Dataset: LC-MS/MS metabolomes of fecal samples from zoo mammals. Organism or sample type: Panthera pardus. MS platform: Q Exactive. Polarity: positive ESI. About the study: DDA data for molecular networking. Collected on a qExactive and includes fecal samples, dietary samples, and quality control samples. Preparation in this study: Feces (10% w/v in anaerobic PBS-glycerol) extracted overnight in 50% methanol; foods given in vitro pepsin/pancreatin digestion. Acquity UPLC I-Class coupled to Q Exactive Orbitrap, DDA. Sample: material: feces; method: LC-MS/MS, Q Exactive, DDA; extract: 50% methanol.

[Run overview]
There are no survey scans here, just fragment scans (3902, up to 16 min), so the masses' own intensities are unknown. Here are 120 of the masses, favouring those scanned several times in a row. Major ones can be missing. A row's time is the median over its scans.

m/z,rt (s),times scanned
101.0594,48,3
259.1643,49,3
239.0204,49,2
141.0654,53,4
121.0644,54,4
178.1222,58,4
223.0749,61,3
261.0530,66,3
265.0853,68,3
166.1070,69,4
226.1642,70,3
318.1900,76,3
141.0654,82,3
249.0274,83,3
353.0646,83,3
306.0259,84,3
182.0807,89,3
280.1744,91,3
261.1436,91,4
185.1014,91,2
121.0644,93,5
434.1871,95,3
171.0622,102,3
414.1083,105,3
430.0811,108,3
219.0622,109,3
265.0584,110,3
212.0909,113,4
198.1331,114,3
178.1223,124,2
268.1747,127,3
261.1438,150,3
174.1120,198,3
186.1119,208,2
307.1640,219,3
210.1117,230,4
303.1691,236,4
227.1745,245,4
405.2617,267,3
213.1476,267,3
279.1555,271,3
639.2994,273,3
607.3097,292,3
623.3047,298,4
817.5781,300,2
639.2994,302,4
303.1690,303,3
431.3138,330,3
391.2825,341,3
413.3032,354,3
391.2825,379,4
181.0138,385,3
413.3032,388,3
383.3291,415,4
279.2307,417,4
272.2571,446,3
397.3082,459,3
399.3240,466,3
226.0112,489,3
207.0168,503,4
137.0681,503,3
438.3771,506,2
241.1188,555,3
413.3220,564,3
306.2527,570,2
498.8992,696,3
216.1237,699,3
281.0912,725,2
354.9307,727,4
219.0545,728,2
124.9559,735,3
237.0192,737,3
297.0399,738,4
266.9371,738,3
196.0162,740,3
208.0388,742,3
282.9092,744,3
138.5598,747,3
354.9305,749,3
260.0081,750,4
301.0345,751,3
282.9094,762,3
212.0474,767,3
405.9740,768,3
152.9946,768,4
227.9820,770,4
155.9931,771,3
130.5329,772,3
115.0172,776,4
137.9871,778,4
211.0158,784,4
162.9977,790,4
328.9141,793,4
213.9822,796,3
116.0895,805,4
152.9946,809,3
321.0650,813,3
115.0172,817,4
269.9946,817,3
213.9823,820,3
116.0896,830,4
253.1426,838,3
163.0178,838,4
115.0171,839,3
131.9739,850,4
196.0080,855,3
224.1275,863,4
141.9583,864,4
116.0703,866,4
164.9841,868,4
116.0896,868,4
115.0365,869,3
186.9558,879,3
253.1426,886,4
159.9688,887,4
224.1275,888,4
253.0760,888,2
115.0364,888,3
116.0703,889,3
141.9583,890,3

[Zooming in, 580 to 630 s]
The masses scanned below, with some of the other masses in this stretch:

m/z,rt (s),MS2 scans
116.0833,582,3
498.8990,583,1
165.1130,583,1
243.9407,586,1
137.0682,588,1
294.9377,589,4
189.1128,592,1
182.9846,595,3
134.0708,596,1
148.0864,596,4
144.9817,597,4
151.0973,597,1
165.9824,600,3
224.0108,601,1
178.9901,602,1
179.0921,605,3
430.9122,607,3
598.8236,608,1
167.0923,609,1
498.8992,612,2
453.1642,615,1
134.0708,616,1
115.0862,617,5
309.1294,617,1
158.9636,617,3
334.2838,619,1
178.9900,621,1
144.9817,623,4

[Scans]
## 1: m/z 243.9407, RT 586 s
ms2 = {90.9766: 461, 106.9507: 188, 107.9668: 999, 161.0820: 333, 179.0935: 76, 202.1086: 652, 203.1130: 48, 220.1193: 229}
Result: Likely salt cluster ion: C2H2NO7Na4+.

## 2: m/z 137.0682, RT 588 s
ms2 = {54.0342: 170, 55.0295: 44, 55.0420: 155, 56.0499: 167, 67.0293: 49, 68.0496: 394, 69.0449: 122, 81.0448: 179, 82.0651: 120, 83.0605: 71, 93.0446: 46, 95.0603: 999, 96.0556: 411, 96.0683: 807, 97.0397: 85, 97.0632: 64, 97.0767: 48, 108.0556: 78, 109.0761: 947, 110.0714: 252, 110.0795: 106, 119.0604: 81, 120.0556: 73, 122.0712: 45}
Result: By mass alone: 108.0556 C5H6N3+, 96.0556 C4H6N3+, 95.0603 C5H7N2+, 83.0605 C4H7N2+, 82.0651 C5H8N+, 81.0448 C4H5N2+, 69.0449 C3H5N2+, 68.0496 C4H6N+, 56.0499 C3H6N+, 54.0342 C3H4N+.

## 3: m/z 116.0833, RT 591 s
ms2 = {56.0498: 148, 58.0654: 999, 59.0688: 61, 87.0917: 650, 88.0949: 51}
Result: By mass alone: 58.0654 C3H8N+, 56.0498 C3H6N+.

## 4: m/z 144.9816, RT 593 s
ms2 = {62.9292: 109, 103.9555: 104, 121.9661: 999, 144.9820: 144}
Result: Reads as inorganic or metal-containing ion.

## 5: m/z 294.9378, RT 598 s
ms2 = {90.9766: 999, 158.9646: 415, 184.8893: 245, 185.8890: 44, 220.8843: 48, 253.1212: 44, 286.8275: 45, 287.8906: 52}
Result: Reads as salt cluster ion.

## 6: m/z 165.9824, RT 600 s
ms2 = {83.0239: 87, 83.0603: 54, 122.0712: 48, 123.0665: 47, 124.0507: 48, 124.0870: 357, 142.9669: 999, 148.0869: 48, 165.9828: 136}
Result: Not annotated.

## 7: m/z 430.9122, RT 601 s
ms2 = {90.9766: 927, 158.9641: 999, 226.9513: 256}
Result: Reads as salt cluster ion.

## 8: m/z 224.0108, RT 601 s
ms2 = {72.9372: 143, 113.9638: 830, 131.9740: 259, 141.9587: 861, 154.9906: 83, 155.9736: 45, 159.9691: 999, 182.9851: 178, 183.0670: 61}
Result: Reads as inorganic or metal-containing ion.

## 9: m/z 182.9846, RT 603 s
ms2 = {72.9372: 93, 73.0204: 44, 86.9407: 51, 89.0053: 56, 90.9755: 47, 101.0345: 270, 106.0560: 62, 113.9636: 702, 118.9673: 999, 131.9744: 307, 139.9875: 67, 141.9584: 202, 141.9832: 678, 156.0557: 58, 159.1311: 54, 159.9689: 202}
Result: Reads as inorganic or metal-containing ion.

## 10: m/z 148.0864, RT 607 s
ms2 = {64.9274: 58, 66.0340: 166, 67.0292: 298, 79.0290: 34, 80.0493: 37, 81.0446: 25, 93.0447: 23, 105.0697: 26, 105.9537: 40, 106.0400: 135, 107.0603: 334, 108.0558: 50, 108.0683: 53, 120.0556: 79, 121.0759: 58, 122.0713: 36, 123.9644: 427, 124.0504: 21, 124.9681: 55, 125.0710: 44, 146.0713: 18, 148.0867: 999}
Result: Composition C8H10N3+; not identified further.
Peaks: 148.0867: C8H10N3+ precursor; 122.0713: C6H8N3+ (loss of C2H2); 121.0759: C7H9N2+ (loss of HCN); 120.0556: C6H6N3+ (loss of C2H4); 108.0683: C6H8N2+•; 108.0558: C5H6N3+ (loss of C3H4); 107.0603: C6H7N2+ (loss of C2H3N); 106.0400: C5H4N3+ (loss of C3H6); 93.0447: C5H5N2+ (loss of C3H5N); 81.0446: C4H5N2+ (loss of C4H5N); 80.0493: C5H6N+ (loss of C3H4N2); 79.0290: C4H3N2+ (loss of C4H7N); 67.0292: C3H3N2+ (loss of C5H7N); 66.0340: C4H4N+ (loss of C4H6N2)

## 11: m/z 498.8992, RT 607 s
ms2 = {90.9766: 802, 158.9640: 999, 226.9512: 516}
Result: Reads as salt cluster ion.

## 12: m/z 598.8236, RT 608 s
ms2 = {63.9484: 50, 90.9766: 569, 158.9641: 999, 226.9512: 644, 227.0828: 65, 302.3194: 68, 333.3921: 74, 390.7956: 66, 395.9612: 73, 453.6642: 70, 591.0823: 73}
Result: Reads as inorganic or metal-containing ion. A better scan would help confirm this.

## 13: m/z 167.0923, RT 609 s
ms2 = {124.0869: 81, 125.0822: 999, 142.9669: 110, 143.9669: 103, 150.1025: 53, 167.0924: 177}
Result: C7H11N4O+; most likely C7H10N4O as [M+H]+. No structure assigned.
Peaks: 167.0924: C7H11N4O+ precursor; 125.0822: C5H9N4+ (loss of C2H2O); 124.0869: C6H10N3+ (loss of HNCO)

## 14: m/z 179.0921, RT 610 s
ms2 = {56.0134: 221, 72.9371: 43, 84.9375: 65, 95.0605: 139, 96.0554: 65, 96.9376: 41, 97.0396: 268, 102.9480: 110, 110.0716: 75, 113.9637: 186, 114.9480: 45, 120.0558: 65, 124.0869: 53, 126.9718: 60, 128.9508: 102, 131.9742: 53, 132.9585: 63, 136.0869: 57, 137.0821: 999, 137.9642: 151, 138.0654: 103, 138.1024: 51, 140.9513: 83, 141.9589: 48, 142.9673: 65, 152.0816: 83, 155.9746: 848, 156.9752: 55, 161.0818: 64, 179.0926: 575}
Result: Ion formula probably C8H11N4O+.
Peaks: 179.0926: C8H11N4O+ precursor; 161.0818: C8H9N4+ (loss of H2O); 152.0816: C7H10N3O+ (loss of HCN); 138.0654: C6H8N3O+ (loss of C2H3N); 137.0821: C6H9N4+ (loss of C2H2O); 136.0869: C7H10N3+ (loss of HNCO); 124.0869: C6H10N3+ (loss of C2HNO); 120.0558: C6H6N3+ (loss of C2H5NO); 110.0716: C5H8N3+ (loss of C3H3NO); 97.0396: C4H5N2O+ (loss of C4H6N2); 96.0554: C4H6N3+ (loss of C4H5NO); 95.0605: C5H7N2+ (loss of C3H4N2O); 56.0134: C2H2NO+

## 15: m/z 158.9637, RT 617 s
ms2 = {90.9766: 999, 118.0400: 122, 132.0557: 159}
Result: Not annotated.

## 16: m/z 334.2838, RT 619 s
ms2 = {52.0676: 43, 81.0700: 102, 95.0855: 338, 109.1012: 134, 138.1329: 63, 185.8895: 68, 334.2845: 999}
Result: Ion formula probably C20H36N3O+.
Peaks: 334.2845: C20H36N3O+ precursor; 109.1012: C8H13+; 95.0855: C7H11+; 81.0700: C6H9+
Possible structures for C20H35N3O [M+H]+ (probability): 7% CC=C(C)CCC=C(C)CCCn1cc(CC(C)(C)OCC)nn1; 3% N,N-bis(cyanomethyl)hexadecanamide, CCCCCCCCCCCCCCCC(=O)N(CC#N)CC#N; 3% CN1C(=O)C(CCCC2CCCCC2)(CC2CCCCC2)N=C1N; 87% none of these

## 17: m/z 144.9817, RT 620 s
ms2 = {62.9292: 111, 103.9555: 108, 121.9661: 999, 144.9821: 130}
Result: Reads as inorganic or metal-containing ion.

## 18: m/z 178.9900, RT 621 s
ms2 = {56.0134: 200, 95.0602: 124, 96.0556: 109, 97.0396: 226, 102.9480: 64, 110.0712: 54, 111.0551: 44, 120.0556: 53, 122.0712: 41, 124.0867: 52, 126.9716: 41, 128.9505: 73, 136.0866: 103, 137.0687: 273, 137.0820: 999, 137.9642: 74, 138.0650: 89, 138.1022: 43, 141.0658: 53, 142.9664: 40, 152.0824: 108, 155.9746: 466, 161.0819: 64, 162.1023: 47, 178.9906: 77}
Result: Unknown.

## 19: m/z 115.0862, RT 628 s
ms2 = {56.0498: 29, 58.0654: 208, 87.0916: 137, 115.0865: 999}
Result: Tentatively 1,3-Dimethyl-2-imidazolidinone, CN1CCN(C)C1=O (C5H10N2O, [M+H]+).
Peaks: 115.0865: C5H11N2O+ precursor; 87.0916: C4H11N2+ (loss of CO); 58.0654: C3H8N+ (loss of C2H3NO); 56.0498: C3H6N+ (loss of C2H5NO)
Possible structures for C5H10N2O [M+H]+ (probability): 68% 1,3-Dimethyl-2-imidazolidinone, CN1CCN(C)C1=O; 7% 1-methylpiperazin-2-one, CN1CCNCC1=O; 25% none of these

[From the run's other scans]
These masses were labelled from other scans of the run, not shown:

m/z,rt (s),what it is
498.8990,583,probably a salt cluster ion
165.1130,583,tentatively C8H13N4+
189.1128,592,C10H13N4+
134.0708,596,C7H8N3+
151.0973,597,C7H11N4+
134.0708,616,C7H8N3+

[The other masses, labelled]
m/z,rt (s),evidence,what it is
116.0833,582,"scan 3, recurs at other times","unassigned (perhaps background, or a peak's tail)"
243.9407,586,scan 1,probably a salt cluster ion
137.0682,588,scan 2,unassigned
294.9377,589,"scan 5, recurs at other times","probably a salt cluster ion (perhaps background, or a peak's tail)"
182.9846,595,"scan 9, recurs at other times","probably an inorganic or metal-containing ion (perhaps background, or a peak's tail)"
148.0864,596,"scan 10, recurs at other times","C8H10N3+ (perhaps background, or a peak's tail)"
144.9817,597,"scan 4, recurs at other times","probably an inorganic or metal-containing ion (perhaps background, or a peak's tail)"
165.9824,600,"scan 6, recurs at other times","unassigned (perhaps background, or a peak's tail)"
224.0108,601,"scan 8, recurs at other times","probably an inorganic or metal-containing ion (perhaps background, or a peak's tail)"
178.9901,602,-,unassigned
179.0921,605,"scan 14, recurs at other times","tentatively C8H11N4O+ (perhaps background, or a peak's tail)"
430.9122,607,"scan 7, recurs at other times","probably a salt cluster ion (perhaps background, or a peak's tail)"
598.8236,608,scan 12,probably an inorganic or metal-containing ion
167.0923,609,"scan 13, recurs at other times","probably C7H10N4O [M+H]+ (perhaps background, or a peak's tail)"
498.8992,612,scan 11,probably a salt cluster ion
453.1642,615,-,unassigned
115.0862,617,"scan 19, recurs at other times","tentatively 1,3-Dimethyl-2-imidazolidinone, C5H10N2O [M+H]+ (perhaps background, or a peak's tail)"
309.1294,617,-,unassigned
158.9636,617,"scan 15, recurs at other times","unassigned (perhaps background, or a peak's tail)"
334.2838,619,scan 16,tentatively C20H36N3O+
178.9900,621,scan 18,unassigned
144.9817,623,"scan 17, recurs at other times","probably an inorganic or metal-containing ion (perhaps background, or a peak's tail)"